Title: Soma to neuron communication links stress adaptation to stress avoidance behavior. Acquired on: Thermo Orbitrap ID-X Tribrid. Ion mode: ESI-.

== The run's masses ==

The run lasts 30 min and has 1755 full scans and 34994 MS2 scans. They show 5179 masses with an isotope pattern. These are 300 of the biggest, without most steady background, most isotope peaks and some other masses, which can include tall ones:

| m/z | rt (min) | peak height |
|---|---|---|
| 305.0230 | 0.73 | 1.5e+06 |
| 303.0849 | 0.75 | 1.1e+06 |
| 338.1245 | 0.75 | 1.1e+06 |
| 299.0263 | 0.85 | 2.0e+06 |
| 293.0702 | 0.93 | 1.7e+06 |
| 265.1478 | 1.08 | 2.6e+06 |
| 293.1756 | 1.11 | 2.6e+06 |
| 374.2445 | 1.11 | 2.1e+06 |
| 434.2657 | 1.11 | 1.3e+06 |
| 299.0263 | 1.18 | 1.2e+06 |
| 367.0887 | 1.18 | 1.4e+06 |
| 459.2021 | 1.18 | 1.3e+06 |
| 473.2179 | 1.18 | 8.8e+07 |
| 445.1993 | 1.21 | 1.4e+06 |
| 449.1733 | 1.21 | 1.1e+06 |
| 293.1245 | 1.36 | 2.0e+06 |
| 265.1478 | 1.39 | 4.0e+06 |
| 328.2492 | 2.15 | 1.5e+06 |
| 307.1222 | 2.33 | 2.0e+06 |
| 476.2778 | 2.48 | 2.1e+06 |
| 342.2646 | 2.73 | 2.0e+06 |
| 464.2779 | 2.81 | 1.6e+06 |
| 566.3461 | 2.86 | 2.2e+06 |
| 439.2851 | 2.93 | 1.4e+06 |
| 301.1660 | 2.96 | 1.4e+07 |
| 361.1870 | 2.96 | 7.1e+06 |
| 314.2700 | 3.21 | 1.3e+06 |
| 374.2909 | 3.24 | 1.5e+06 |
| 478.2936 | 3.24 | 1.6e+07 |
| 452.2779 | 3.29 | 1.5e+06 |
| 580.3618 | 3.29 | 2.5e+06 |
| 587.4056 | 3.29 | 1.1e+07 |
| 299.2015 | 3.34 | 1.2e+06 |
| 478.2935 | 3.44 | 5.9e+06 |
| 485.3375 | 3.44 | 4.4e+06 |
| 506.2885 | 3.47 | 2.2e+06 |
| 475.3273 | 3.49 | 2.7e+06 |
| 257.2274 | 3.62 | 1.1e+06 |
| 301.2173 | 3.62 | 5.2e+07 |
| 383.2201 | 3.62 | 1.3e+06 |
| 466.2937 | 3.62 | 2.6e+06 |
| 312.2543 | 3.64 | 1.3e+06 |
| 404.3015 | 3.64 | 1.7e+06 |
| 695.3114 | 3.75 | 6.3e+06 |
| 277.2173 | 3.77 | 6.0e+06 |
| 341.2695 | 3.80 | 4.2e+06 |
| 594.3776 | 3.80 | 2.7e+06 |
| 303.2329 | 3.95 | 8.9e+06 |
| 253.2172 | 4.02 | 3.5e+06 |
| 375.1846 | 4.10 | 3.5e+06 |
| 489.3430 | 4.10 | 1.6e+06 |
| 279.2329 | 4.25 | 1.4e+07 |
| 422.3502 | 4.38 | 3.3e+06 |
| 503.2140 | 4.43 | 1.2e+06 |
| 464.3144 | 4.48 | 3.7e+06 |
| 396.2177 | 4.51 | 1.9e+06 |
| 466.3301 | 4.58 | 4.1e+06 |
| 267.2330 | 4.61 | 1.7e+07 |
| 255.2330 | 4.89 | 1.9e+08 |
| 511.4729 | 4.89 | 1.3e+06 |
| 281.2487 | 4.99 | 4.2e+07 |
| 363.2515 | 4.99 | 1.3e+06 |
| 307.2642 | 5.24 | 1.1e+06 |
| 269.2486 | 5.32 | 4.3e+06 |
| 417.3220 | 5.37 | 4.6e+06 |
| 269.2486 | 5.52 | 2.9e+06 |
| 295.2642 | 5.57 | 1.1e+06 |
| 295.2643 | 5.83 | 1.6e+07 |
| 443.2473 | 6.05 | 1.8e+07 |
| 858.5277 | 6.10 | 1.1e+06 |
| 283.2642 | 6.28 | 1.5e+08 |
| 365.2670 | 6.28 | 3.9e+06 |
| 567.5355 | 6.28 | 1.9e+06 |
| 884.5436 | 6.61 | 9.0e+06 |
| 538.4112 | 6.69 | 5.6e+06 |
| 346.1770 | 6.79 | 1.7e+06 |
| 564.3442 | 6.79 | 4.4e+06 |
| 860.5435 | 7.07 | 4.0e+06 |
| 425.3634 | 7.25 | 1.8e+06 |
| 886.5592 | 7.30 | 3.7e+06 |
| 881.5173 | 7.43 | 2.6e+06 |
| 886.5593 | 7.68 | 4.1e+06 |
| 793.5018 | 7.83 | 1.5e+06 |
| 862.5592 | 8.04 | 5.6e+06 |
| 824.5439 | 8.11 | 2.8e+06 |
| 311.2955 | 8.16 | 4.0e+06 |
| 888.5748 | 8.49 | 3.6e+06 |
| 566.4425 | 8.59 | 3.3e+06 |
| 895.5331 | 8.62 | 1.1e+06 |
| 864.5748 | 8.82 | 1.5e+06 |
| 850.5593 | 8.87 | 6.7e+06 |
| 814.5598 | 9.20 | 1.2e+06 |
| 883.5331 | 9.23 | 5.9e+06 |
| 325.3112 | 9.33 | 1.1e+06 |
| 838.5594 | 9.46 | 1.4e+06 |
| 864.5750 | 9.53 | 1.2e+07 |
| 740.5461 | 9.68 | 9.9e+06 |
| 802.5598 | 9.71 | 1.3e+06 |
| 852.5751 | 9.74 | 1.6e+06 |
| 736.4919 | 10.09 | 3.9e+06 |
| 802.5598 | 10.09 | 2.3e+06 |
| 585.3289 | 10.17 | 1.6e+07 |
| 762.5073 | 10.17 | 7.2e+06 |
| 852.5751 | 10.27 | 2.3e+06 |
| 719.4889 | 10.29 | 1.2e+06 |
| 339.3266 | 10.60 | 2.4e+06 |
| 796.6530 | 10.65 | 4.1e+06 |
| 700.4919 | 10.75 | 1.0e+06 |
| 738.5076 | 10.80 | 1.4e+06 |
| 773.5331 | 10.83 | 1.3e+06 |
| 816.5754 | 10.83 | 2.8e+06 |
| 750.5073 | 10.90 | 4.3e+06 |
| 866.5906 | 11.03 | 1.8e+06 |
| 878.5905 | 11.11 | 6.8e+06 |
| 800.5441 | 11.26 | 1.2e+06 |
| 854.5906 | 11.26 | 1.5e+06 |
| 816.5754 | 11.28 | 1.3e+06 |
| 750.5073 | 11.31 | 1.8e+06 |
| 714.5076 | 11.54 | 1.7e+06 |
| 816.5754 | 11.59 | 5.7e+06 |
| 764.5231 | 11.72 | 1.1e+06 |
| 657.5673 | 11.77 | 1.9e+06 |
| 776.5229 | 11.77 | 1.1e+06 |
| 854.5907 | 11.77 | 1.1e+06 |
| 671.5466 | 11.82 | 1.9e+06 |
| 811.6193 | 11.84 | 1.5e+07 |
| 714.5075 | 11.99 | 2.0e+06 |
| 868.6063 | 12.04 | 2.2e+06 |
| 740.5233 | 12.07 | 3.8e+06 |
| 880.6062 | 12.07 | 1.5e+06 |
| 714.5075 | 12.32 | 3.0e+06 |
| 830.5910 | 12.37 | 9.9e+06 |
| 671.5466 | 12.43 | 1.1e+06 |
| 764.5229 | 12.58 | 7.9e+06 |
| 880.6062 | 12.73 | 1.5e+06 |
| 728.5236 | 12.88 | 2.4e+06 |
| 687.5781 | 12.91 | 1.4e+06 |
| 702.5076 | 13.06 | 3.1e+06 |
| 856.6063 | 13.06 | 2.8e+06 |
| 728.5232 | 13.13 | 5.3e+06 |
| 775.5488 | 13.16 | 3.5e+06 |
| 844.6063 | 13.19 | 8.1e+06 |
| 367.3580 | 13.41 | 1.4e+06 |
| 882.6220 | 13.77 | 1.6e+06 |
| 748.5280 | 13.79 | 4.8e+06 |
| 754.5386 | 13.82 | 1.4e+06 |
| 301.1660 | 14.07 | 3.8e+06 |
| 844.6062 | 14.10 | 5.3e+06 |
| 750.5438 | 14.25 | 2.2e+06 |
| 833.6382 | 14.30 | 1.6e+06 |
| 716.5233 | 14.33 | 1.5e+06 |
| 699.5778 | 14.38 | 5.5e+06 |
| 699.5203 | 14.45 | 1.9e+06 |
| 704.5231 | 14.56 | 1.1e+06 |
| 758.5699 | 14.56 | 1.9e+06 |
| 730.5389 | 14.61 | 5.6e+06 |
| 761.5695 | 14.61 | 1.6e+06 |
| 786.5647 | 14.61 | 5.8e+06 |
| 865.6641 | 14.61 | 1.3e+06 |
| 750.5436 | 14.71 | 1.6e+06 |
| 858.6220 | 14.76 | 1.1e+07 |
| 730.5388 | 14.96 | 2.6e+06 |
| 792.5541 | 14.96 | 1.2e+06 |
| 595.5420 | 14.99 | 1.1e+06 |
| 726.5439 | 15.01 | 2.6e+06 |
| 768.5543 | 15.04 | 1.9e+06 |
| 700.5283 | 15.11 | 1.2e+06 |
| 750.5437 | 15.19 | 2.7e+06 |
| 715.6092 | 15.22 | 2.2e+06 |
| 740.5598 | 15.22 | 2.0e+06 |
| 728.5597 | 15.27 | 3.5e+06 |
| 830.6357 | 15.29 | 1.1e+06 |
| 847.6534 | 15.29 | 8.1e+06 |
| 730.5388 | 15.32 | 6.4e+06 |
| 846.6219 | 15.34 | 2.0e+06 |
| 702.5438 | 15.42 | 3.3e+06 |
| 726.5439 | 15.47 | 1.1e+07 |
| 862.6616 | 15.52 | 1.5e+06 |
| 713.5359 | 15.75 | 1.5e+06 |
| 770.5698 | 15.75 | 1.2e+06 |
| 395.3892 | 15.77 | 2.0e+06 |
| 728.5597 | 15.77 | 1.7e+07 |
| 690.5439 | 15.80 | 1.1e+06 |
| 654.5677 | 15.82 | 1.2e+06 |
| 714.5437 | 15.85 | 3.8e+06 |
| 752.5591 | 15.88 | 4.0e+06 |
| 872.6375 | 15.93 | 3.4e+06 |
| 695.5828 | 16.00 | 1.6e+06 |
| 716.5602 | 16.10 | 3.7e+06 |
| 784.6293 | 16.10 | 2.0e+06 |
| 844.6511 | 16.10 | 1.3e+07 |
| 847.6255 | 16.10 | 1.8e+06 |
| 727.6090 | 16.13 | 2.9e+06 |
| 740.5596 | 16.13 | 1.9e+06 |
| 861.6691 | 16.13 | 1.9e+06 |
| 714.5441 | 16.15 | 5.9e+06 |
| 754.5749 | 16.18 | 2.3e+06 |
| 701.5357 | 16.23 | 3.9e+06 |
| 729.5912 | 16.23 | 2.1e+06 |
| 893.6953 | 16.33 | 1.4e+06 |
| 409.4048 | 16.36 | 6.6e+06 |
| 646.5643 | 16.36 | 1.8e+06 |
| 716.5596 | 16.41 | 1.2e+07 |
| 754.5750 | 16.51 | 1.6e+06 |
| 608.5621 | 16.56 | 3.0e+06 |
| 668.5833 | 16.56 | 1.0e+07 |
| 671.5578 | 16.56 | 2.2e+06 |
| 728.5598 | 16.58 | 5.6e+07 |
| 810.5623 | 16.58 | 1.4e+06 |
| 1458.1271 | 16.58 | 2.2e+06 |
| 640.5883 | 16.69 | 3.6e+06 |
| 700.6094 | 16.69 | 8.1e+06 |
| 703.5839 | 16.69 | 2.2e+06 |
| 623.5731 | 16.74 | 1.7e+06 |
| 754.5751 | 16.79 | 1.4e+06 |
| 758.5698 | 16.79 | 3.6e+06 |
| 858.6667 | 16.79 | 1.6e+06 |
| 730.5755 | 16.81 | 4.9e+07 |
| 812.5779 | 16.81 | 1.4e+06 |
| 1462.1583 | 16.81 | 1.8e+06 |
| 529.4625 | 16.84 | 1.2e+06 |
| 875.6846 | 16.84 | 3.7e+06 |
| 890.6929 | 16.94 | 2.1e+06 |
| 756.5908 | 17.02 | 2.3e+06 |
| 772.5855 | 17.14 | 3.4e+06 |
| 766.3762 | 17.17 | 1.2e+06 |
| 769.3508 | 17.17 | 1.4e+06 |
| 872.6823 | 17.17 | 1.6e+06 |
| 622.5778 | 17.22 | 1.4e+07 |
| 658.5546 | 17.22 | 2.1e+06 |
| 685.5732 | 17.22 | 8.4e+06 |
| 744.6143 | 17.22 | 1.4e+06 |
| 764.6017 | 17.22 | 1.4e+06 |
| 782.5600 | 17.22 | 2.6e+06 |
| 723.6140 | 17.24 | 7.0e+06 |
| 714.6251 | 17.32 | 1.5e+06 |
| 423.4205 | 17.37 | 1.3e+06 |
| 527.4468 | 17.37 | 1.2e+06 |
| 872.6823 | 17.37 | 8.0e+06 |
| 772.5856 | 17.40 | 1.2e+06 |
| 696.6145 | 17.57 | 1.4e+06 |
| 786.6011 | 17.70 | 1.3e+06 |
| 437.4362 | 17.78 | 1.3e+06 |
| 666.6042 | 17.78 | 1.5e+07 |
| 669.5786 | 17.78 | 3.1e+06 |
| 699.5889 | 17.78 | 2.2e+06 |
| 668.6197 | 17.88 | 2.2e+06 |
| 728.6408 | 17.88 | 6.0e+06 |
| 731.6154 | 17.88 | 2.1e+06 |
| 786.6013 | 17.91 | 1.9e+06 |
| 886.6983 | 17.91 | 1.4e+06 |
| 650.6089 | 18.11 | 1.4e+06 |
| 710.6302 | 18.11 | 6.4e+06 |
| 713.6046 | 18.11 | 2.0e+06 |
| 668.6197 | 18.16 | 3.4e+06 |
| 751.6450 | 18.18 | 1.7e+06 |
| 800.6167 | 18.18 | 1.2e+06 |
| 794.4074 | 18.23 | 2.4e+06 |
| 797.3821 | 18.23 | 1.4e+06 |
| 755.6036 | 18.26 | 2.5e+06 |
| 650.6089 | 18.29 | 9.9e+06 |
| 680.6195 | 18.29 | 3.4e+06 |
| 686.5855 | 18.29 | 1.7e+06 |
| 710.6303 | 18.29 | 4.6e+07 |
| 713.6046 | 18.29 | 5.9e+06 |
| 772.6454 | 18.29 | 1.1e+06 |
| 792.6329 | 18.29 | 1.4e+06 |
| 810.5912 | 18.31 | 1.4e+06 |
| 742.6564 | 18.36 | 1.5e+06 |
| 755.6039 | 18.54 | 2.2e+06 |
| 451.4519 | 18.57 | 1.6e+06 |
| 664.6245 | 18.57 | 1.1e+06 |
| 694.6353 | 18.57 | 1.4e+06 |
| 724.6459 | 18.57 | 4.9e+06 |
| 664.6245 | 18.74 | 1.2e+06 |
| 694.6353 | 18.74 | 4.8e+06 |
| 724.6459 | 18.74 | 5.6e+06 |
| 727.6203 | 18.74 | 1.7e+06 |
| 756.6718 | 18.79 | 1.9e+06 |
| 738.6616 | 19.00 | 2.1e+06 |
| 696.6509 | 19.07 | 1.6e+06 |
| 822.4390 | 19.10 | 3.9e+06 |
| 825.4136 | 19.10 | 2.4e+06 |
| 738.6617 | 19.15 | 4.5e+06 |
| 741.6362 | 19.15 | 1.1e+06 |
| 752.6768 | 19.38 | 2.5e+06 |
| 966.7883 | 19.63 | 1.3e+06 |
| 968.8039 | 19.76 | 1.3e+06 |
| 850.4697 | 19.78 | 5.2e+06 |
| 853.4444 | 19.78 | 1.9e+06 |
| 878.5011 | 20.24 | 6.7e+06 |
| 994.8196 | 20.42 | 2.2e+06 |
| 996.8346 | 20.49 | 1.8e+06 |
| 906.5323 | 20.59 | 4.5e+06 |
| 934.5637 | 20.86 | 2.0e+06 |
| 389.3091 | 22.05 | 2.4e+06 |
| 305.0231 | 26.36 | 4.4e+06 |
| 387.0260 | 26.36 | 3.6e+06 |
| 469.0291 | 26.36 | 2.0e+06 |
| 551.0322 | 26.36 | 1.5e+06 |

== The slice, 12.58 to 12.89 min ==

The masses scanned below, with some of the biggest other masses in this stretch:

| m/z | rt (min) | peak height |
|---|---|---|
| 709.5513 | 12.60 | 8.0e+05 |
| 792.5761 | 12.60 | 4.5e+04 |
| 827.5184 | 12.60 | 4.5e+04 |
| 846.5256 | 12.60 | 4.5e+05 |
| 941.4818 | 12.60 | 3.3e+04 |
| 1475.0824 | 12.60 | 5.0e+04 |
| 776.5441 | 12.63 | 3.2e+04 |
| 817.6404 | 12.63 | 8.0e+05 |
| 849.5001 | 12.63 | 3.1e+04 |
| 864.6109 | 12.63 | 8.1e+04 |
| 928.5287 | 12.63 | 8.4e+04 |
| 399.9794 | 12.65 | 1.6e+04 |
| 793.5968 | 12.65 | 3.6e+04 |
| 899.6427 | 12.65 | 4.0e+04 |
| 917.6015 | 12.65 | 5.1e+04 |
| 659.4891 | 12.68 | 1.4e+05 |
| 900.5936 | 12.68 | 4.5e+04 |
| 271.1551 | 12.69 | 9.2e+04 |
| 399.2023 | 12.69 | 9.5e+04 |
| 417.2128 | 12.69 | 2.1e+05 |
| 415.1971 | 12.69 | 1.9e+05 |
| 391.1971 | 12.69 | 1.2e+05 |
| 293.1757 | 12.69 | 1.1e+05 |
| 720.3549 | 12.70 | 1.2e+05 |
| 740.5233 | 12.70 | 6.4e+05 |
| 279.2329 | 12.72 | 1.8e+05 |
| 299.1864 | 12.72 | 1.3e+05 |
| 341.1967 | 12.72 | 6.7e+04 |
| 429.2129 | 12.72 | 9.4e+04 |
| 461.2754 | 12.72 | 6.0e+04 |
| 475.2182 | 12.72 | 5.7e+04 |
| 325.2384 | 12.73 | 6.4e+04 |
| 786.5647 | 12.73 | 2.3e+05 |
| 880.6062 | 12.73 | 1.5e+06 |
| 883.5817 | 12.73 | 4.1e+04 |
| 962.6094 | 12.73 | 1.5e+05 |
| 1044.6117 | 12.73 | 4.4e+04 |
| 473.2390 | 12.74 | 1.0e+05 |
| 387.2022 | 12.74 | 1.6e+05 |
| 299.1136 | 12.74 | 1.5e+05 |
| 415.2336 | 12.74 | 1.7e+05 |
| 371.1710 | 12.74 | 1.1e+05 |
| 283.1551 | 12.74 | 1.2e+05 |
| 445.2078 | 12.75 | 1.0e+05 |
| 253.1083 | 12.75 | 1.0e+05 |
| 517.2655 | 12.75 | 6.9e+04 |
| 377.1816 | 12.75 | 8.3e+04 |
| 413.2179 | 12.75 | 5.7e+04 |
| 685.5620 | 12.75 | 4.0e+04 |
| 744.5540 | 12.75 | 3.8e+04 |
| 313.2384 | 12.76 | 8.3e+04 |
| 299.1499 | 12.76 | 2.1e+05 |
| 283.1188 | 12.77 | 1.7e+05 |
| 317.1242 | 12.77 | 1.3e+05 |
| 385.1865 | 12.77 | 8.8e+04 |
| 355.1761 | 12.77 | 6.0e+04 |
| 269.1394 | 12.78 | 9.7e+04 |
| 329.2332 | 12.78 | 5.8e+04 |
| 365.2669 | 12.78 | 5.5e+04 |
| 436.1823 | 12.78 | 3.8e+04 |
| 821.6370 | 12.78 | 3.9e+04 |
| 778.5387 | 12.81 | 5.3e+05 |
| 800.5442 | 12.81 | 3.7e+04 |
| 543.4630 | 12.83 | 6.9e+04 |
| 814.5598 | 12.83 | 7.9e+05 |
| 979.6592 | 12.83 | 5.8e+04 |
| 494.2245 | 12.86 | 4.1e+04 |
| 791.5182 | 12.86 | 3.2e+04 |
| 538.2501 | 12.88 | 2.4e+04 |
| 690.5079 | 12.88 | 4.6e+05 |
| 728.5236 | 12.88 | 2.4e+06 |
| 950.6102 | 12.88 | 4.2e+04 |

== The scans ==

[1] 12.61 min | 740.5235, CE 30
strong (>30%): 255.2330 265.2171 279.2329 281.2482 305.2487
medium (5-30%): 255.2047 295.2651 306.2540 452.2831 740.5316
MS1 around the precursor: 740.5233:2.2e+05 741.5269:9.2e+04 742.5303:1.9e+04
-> C41H75NO8P-; most likely C41H76NO8P as [M-H]-. No structure assigned. Confidence 0.96. Class: Glycerophospholipids.
Peak assignments:
m/z 255.2330 C16H31O2-
m/z 265.2171 C17H29O2-
m/z 279.2329 C18H31O2-
m/z 281.2482 C18H33O2-
m/z 295.2651 C19H35O2-
m/z 305.2487 C20H33O2-
m/z 740.5316 C41H75NO8P- (precursor)

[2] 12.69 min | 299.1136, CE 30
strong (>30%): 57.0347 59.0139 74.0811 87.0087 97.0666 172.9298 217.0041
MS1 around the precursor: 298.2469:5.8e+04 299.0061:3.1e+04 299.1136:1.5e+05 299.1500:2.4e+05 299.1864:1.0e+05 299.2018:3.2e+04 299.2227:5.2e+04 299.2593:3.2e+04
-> Ion formula probably C14H19O7-. A better scan would help confirm this. Confidence 0.79. The spectrum may be mixed.
Peak assignments:
m/z 57.0347 C3H5O-
m/z 59.0139 C2H3O2-
m/z 87.0087 C3H3O3-
m/z 97.0666 C6H9O-

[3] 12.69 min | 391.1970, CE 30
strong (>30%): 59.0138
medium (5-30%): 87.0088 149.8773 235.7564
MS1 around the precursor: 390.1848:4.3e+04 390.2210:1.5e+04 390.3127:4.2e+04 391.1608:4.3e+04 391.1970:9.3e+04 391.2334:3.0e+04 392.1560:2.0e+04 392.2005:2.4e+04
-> Ion formula probably C18H31O9-. Confidence 0.84.
Peak assignments:
m/z 59.0138 C2H3O2-
m/z 87.0088 C3H3O3-

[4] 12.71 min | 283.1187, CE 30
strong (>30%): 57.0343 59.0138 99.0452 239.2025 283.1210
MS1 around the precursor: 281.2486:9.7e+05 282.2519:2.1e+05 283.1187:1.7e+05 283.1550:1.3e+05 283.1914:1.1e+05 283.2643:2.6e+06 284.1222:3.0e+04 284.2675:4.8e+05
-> Ion formula probably C14H19O6-. Confidence 0.68. The spectrum may be mixed.
Peak assignments:
m/z 57.0343 C3H5O-
m/z 59.0138 C2H3O2-
m/z 99.0452 C5H7O2-
m/z 283.1210 C14H19O6- (precursor)

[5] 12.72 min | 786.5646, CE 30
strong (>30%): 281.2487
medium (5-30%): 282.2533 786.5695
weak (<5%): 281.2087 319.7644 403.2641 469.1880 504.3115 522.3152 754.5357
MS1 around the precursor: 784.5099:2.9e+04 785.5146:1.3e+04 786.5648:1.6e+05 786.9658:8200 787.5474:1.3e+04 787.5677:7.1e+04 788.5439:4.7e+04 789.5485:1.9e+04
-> [M-H]- of C43H82NO9P; a weak lead is CCCCCCCCCCCC=CCCCCC(=O)OCC(COP(=O)(O)OCCNC(=O)CCCCCCCCCCC)OC(=O)CCCCCCC or something close to it. Confidence 0.51. Class: Glycerophospholipids.
Peak assignments:
m/z 281.2487 C18H33O2-
m/z 786.5695 C43H81NO9P- (precursor)

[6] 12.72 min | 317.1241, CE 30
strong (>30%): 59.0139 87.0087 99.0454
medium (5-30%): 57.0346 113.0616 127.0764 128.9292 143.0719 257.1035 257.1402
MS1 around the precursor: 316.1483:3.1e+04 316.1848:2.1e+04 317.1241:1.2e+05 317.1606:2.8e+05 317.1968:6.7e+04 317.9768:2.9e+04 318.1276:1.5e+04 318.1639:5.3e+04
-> Ion formula probably C14H21O8-. Confidence 0.57. The spectrum may be mixed.
Peak assignments:
m/z 57.0346 C3H5O-
m/z 59.0139 C2H3O2-
m/z 87.0087 C3H3O3-
m/z 99.0454 C5H7O2-
m/z 113.0616 C6H9O2-
m/z 127.0764 C7H11O2-
m/z 143.0719 C7H11O3-
m/z 257.1035 C12H17O6- (C2H4O2 lost)

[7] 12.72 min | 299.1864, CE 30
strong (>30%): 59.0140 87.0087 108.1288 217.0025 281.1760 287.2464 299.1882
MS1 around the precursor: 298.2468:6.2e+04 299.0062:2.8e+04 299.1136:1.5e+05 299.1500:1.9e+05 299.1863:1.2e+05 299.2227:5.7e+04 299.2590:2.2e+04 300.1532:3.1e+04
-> Ion formula probably C16H27O5-. Confidence 0.62. The spectrum may be mixed.
Peak assignments:
m/z 59.0140 C2H3O2-
m/z 87.0087 C3H3O3-
m/z 281.1760 C16H25O4- (H2O lost)
m/z 299.1882 C16H27O5- (precursor)

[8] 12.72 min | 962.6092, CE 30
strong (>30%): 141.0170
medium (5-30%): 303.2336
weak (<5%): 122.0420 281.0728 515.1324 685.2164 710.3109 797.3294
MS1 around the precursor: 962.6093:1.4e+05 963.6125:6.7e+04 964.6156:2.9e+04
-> Ion formula probably C51H90NNaO12P-. Another ion of the same compound would help confirm this. Confidence 0.67.
Peak assignments:
m/z 141.0170 C4H6NaO4-
m/z 303.2336 C20H31O2-

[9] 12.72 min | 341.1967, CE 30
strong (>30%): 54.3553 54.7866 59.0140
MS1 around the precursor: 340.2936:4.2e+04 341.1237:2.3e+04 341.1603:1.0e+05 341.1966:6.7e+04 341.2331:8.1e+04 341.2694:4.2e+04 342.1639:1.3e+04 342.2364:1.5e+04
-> The ion is C18H29O6-. A better scan would help confirm this. The spectrum may be mixed.

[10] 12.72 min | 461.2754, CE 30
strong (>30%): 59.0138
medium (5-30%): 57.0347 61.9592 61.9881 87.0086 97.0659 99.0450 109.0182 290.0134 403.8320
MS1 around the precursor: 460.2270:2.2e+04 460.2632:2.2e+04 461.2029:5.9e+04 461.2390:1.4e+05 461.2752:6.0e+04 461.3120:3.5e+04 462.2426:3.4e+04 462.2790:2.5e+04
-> Ion formula probably C23H41O9-. Another ion of the same compound would help confirm this. Confidence 0.60. The spectrum may be mixed.
Peak assignments:
m/z 57.0347 C3H5O-
m/z 59.0138 C2H3O2-
m/z 87.0086 C3H3O3-
m/z 97.0659 C6H9O-
m/z 99.0450 C5H7O2-

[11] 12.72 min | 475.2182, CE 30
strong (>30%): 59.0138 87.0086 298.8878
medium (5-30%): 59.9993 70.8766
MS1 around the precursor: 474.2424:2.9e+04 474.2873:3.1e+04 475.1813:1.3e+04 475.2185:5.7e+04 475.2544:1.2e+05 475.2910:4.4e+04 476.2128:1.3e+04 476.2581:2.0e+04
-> Ion formula probably C22H35O11-. A better scan would help confirm this. Confidence 0.89. The spectrum may be mixed.
Peak assignments:
m/z 59.0138 C2H3O2-
m/z 87.0086 C3H3O3-

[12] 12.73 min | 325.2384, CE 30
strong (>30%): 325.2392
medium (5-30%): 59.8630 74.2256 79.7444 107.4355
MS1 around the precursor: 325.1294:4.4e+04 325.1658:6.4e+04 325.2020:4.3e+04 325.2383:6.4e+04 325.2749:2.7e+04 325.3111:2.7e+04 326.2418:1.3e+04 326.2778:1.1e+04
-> The ion is C19H33O4-. A better scan would help confirm this. The spectrum may be mixed.

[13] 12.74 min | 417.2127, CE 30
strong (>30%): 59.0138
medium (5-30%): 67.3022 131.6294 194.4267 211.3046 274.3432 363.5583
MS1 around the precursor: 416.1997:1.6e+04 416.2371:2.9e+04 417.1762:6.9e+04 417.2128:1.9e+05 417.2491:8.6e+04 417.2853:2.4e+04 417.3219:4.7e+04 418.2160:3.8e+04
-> The ion is C20H33O9-. A better scan would help confirm this. Confidence 0.95. The spectrum may be mixed.
Peak assignments:
m/z 59.0138 C2H3O2-

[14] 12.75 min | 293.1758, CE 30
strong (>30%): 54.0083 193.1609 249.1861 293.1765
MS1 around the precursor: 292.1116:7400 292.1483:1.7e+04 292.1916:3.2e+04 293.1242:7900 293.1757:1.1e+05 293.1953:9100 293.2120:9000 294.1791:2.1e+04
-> The ion is C17H25O4-. A better scan would help confirm this.

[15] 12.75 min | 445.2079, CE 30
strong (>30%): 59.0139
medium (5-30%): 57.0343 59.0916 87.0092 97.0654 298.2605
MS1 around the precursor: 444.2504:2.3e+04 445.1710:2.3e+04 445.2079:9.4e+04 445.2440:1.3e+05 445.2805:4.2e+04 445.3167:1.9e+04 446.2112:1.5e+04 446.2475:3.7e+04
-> Ion formula probably C21H33O10-. Confidence 0.62. The spectrum may be mixed.
Peak assignments:
m/z 57.0343 C3H5O-
m/z 59.0139 C2H3O2-
m/z 87.0092 C3H3O3-
m/z 97.0654 C6H9O-

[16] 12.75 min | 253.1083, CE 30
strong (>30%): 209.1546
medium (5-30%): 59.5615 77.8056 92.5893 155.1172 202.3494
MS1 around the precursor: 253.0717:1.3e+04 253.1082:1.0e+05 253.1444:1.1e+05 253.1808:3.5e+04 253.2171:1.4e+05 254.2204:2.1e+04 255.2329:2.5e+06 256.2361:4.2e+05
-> Ion formula probably C13H17O5-. Another ion of the same compound would help confirm this. The spectrum may be mixed.

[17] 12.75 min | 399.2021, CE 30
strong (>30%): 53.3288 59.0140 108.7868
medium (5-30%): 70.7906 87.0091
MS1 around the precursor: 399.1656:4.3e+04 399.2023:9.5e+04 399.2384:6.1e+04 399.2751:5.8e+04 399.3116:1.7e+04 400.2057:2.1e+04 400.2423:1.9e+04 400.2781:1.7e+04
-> The ion is C20H31O8-. Confidence 0.96. The spectrum may be mixed.
Peak assignments:
m/z 59.0140 C2H3O2-
m/z 87.0091 C3H3O3-

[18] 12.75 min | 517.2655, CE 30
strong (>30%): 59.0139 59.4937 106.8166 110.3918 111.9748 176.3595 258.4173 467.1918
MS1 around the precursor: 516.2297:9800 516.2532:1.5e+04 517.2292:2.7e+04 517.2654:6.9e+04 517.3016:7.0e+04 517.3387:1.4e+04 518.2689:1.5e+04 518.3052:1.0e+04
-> Ion formula probably C25H41O11-. Another ion of the same compound would help confirm this. Some main peaks are unassigned, so the spectrum may be mixed. The spectrum may be mixed.

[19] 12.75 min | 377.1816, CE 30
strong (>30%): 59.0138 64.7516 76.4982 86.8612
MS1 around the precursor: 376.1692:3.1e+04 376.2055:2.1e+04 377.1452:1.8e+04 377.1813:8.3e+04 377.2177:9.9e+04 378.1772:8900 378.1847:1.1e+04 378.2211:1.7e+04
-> The ion is C17H29O9-. A better scan would help confirm this. Some main peaks are unassigned, so the spectrum may be mixed. The spectrum may be mixed.

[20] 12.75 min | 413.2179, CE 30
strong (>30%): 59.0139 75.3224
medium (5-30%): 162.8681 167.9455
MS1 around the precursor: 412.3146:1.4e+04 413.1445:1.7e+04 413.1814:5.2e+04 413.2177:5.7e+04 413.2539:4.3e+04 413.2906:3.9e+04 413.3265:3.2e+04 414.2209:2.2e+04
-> Ion formula probably C21H33O8-. A better scan would help confirm this. Confidence 0.87. The spectrum may be mixed.
Peak assignments:
m/z 59.0139 C2H3O2-

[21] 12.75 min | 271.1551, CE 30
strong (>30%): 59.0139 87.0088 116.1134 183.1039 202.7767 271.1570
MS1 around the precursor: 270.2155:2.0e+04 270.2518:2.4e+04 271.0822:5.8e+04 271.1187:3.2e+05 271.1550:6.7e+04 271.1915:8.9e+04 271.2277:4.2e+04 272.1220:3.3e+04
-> Ion formula probably C14H23O5-. Confidence 0.72. The spectrum may be mixed.
Peak assignments:
m/z 59.0139 C2H3O2-
m/z 87.0088 C3H3O3-
m/z 271.1570 C14H23O5- (precursor)

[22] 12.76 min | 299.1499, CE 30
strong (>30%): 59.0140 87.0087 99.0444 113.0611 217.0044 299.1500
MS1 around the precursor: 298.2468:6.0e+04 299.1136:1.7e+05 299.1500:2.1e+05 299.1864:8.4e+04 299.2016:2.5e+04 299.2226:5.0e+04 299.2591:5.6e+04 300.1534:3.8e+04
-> Ion formula probably C15H23O6-. Confidence 0.55. The spectrum may be mixed.
Peak assignments:
m/z 59.0140 C2H3O2-
m/z 87.0087 C3H3O3-
m/z 99.0444 C5H7O2-
m/z 113.0611 C6H9O2-
m/z 299.1500 C15H23O6- (precursor)

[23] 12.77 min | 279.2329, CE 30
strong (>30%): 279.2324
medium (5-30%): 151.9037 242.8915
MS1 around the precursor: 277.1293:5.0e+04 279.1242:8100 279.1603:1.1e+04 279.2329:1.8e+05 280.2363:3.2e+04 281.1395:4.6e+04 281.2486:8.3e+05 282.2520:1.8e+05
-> Ion formula probably C18H31O2-. A better scan would help confirm this.

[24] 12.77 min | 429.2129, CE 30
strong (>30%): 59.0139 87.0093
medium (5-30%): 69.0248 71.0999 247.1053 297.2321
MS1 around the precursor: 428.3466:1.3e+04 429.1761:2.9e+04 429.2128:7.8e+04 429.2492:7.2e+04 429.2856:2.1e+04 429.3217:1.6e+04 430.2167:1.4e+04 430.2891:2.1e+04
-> Ion formula probably C21H33O9-. A better scan would help confirm this. Confidence 0.71. The spectrum may be mixed.
Peak assignments:
m/z 59.0139 C2H3O2-
m/z 87.0093 C3H3O3-

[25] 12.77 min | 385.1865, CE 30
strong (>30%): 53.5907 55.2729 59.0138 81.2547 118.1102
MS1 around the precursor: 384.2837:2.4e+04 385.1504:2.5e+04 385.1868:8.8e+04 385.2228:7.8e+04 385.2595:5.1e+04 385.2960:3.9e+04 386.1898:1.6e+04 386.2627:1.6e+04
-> The ion is C19H29O8-. A better scan would help confirm this. Some main peaks are unassigned, so the spectrum may be mixed. The spectrum may be mixed.

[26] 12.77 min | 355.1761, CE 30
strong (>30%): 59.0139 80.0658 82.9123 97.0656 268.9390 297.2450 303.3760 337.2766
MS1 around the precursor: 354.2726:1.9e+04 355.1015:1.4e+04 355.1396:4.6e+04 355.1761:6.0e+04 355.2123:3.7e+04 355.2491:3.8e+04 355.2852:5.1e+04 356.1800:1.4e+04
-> Ion formula probably C18H27O7-. A better scan would help confirm this. Some main peaks are unassigned, so the spectrum may be mixed. The spectrum may be mixed.

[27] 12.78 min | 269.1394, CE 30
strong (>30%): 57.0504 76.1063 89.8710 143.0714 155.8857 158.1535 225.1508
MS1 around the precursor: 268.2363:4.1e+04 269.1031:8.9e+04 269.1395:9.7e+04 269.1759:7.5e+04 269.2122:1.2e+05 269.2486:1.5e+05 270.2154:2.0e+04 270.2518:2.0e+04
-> Ion formula probably C14H21O5-. The spectrum may be mixed.

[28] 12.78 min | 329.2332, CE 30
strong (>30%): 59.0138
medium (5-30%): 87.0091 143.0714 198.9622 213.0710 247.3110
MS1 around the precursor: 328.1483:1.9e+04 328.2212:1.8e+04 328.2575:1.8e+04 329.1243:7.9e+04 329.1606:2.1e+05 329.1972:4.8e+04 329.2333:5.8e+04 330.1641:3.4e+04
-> Ion formula probably C18H33O5-. Confidence 0.57. The spectrum may be mixed.
Peak assignments:
m/z 59.0138 C2H3O2-
m/z 87.0091 C3H3O3-
m/z 143.0714 C7H11O3-

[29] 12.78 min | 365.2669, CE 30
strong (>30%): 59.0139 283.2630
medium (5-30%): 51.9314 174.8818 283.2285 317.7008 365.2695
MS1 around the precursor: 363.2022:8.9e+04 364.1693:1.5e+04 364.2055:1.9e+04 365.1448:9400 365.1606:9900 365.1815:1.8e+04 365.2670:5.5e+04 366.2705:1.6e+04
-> Not annotated.

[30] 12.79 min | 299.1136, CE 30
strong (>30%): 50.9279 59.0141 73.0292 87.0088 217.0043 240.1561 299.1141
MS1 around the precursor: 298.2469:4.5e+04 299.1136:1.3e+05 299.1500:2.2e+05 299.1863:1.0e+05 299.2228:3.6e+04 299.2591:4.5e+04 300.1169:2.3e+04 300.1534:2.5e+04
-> Ion formula probably C14H19O7-. Confidence 0.51. The spectrum may be mixed.
Peak assignments:
m/z 59.0141 C2H3O2-
m/z 73.0292 C3H5O2-
m/z 87.0088 C3H3O3-
m/z 299.1141 C14H19O7- (precursor)

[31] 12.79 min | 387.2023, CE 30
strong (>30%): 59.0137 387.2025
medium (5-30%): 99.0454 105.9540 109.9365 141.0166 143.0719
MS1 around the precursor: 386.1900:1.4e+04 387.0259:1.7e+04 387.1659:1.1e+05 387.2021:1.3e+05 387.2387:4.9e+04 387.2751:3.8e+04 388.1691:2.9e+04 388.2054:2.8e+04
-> Ion formula probably C19H31O8-. Confidence 0.53. The spectrum may be mixed.
Peak assignments:
m/z 59.0137 C2H3O2-
m/z 99.0454 C5H7O2-
m/z 143.0719 C7H11O3-
m/z 387.2025 C19H31O8- (precursor)

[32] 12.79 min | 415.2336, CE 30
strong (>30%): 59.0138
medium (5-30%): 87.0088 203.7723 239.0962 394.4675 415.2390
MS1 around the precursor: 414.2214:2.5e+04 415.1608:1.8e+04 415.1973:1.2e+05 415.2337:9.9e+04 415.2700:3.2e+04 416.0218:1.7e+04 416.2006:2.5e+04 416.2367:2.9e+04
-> Ion formula probably C21H35O8-. Confidence 0.58. The spectrum may be mixed.
Peak assignments:
m/z 59.0138 C2H3O2-
m/z 87.0088 C3H3O3-

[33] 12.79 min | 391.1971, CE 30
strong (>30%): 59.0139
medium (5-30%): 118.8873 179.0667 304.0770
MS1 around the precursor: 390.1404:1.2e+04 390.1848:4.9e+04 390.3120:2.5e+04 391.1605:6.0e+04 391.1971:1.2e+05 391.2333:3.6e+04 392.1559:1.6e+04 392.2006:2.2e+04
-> Ion formula probably C18H31O9-. Confidence 0.80.
Peak assignments:
m/z 59.0139 C2H3O2-

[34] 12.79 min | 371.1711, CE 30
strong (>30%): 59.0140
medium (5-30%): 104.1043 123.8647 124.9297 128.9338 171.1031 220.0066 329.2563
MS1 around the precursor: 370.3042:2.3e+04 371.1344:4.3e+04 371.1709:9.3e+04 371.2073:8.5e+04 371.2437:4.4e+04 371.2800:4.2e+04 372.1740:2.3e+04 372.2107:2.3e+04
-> The ion is C18H27O8-. A better scan would help confirm this. Some main peaks are unassigned, so the spectrum may be mixed. The spectrum may be mixed.

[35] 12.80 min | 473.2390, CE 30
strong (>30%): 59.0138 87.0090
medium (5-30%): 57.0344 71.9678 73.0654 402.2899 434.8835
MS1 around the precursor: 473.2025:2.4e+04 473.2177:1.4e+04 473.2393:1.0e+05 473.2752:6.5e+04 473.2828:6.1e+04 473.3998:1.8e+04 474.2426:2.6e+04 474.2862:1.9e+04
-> Ion formula probably C23H37O10-. A better scan would help confirm this. Confidence 0.73. The spectrum may be mixed.
Peak assignments:
m/z 57.0344 C3H5O-
m/z 59.0138 C2H3O2-
m/z 73.0654 C4H9O-
m/z 87.0090 C3H3O3-

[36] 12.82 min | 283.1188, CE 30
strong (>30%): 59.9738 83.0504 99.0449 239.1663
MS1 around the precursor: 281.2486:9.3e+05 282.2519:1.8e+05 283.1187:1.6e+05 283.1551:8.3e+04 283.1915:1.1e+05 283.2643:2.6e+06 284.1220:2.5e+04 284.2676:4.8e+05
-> Ion formula probably C14H19O6-. A better scan would help confirm this. Confidence 0.83. The spectrum may be mixed.
Peak assignments:
m/z 83.0504 C5H7O-
m/z 99.0449 C5H7O2-

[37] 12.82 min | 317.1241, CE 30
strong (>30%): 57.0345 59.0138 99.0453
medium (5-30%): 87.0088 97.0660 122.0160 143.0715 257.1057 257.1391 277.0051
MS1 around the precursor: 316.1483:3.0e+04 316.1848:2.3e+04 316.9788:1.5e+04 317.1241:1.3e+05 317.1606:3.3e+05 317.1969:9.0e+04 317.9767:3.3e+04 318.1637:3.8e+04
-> Ion formula probably C14H21O8-. Confidence 0.57. The spectrum may be mixed.
Peak assignments:
m/z 57.0345 C3H5O-
m/z 59.0138 C2H3O2-
m/z 87.0088 C3H3O3-
m/z 97.0660 C6H9O-
m/z 99.0453 C5H7O2-
m/z 143.0715 C7H11O3-

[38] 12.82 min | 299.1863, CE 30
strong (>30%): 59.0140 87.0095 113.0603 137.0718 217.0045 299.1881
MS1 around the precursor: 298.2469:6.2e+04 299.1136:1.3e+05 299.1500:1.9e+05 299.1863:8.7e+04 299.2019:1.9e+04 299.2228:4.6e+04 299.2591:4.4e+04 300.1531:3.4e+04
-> Ion formula probably C16H27O5-. Confidence 0.89. The spectrum may be mixed.
Peak assignments:
m/z 59.0140 C2H3O2-
m/z 87.0095 C3H3O3-
m/z 113.0603 C6H9O2-
m/z 299.1881 C16H27O5- (precursor)

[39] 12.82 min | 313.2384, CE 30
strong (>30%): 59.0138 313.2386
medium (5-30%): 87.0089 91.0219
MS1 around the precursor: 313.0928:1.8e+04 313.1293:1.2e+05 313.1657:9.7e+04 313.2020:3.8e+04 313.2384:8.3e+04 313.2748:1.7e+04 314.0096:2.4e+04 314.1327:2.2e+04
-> Ion formula probably C18H33O4-. Confidence 0.57. The spectrum may be mixed.
Peak assignments:
m/z 59.0138 C2H3O2-
m/z 87.0089 C3H3O3-
m/z 313.2386 C18H33O4- (precursor)

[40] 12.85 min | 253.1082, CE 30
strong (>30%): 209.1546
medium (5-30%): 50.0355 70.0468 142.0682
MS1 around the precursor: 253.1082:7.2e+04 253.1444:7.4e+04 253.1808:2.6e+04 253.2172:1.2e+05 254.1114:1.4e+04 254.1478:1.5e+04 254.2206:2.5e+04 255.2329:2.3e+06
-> The ion is C13H17O5-. Another ion of the same compound would help confirm this. The spectrum may be mixed.

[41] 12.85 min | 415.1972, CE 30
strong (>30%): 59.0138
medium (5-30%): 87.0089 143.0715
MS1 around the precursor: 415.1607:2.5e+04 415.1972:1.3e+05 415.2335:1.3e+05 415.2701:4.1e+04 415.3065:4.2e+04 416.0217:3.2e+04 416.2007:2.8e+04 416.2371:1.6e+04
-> Ion formula probably C20H31O9-. Confidence 0.71. The spectrum may be mixed.
Peak assignments:
m/z 59.0138 C2H3O2-
m/z 87.0089 C3H3O3-
m/z 143.0715 C7H11O3-

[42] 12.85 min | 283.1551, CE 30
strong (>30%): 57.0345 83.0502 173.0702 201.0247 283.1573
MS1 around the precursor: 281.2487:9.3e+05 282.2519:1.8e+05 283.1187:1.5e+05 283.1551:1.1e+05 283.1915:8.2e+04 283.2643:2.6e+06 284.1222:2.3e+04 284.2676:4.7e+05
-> Ion formula probably C15H23O5-. The spectrum may be mixed.

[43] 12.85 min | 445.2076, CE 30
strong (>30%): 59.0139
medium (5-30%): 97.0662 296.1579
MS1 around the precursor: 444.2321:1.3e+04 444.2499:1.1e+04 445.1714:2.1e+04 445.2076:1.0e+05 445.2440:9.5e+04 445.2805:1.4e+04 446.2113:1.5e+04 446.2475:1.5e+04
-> The ion is C21H33O10-. A better scan would help confirm this. Confidence 0.95. The spectrum may be mixed.
Peak assignments:
m/z 59.0139 C2H3O2-
m/z 97.0662 C6H9O-

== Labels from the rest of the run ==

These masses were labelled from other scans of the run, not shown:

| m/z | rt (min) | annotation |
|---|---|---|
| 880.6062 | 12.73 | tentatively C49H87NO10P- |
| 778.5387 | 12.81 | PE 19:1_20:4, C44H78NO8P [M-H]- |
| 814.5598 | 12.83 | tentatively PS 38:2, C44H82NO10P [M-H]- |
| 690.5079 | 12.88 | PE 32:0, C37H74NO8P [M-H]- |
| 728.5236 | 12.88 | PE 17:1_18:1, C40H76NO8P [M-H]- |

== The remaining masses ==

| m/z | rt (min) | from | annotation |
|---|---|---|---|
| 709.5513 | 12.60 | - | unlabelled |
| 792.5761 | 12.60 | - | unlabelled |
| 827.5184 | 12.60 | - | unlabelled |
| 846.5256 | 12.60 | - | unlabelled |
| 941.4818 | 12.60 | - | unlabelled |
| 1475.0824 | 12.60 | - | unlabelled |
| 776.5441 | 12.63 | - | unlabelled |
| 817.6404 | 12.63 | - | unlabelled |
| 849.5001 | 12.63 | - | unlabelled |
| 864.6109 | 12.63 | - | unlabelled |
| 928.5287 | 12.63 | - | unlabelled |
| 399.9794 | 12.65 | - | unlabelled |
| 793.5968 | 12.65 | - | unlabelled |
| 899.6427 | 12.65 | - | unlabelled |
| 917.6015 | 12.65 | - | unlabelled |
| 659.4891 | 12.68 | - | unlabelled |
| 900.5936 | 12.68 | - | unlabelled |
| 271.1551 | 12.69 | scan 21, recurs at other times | tentatively C14H23O5- (the spectrum may be mixed) (perhaps background, or a peak's tail) |
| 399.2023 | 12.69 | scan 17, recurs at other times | C20H31O8- (the spectrum may be mixed) (perhaps background, or a peak's tail) |
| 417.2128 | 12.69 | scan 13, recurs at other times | probably C20H33O9- (the spectrum may be mixed) (perhaps background, or a peak's tail) |
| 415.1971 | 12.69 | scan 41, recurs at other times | tentatively C20H31O9- (the spectrum may be mixed) (perhaps background, or a peak's tail) |
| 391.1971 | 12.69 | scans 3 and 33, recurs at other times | tentatively C18H31O9- (perhaps background, or a peak's tail) |
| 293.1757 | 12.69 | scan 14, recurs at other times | probably C17H25O4- (perhaps background, or a peak's tail) |
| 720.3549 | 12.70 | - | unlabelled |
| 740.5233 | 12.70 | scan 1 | probably C41H76NO8P [M-H]- |
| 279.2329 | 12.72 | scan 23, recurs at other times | tentatively C18H31O2- (perhaps background, or a peak's tail) |
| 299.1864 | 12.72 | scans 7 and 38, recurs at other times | tentatively C16H27O5- (the spectrum may be mixed) (perhaps background, or a peak's tail) |
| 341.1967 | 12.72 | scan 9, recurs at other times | probably C18H29O6- (the spectrum may be mixed) (perhaps background, or a peak's tail) |
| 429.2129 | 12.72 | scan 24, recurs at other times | tentatively C21H33O9- (the spectrum may be mixed) (perhaps background, or a peak's tail) |
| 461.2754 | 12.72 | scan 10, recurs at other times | tentatively C23H41O9- (the spectrum may be mixed) (perhaps background, or a peak's tail) |
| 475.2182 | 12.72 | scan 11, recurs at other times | tentatively C22H35O11- (the spectrum may be mixed) (perhaps background, or a peak's tail) |
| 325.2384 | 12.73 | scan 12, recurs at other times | probably C19H33O4- (the spectrum may be mixed) (perhaps background, or a peak's tail) |
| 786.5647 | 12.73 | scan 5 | tentatively CCCCCCCCCCCC=CCCCCC(=O)OCC(COP(=O)(O)OCCNC(=O)CCCCCCCCCCC)OC(=O)CCCCCCC or an isomer, C43H82NO9P [M-H]- |
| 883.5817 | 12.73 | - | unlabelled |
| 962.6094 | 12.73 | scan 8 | tentatively C51H90NNaO12P- |
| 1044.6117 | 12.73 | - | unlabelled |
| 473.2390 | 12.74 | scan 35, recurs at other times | tentatively C23H37O10- (the spectrum may be mixed) (perhaps background, or a peak's tail) |
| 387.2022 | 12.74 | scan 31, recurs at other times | tentatively C19H31O8- (the spectrum may be mixed) (perhaps background, or a peak's tail) |
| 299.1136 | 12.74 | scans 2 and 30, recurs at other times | tentatively C14H19O7- (the spectrum may be mixed) (perhaps background, or a peak's tail) |
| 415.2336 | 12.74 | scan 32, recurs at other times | tentatively C21H35O8- (the spectrum may be mixed) (perhaps background, or a peak's tail) |
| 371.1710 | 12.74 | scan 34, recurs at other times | probably C18H27O8- (the spectrum may be mixed) (perhaps background, or a peak's tail) |
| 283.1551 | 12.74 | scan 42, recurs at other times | tentatively C15H23O5- (the spectrum may be mixed) (perhaps background, or a peak's tail) |
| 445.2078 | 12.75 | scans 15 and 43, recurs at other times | tentatively C21H33O10- (the spectrum may be mixed) (perhaps background, or a peak's tail) |
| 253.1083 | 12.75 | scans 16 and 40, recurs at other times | tentatively C13H17O5- (the spectrum may be mixed) (perhaps background, or a peak's tail) |
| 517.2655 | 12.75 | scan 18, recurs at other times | tentatively C25H41O11- (the spectrum may be mixed) (perhaps background, or a peak's tail) |
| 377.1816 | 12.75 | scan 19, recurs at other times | probably C17H29O9- (the spectrum may be mixed) (perhaps background, or a peak's tail) |
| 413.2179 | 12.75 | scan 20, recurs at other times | tentatively C21H33O8- (the spectrum may be mixed) (perhaps background, or a peak's tail) |
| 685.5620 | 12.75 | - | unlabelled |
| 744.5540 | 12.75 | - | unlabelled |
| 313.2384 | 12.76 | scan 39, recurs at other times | tentatively C18H33O4- (the spectrum may be mixed) (perhaps background, or a peak's tail) |
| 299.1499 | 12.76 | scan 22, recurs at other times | tentatively C15H23O6- (the spectrum may be mixed) (perhaps background, or a peak's tail) |
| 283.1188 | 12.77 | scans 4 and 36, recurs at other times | tentatively C14H19O6- (the spectrum may be mixed) (perhaps background, or a peak's tail) |
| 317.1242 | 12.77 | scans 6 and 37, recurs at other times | tentatively C14H21O8- (the spectrum may be mixed) (perhaps background, or a peak's tail) |
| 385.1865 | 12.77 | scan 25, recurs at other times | probably C19H29O8- (the spectrum may be mixed) (perhaps background, or a peak's tail) |
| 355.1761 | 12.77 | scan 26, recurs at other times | tentatively C18H27O7- (the spectrum may be mixed) (perhaps background, or a peak's tail) |
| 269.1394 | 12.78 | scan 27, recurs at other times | tentatively C14H21O5- (the spectrum may be mixed) (perhaps background, or a peak's tail) |
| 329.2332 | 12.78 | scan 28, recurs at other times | tentatively C18H33O5- (the spectrum may be mixed) (perhaps background, or a peak's tail) |
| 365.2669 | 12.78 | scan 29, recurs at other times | unlabelled (perhaps background, or a peak's tail) |
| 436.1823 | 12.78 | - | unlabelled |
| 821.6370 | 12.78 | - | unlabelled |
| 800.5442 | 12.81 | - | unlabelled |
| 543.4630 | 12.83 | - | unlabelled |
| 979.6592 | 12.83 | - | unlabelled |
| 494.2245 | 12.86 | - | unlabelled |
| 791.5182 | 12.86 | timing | probably [M+NO3]- of the molecule that gives 728.5236 (PE 17:1_18:1) |
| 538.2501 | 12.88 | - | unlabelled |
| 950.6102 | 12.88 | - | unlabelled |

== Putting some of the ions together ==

- At 12.88 min, 2 masses probably come from one molecule, PE 17:1_18:1 (C40H76NO8P): 728.5236 [M-H]- and 791.5182 [M+NO3]-.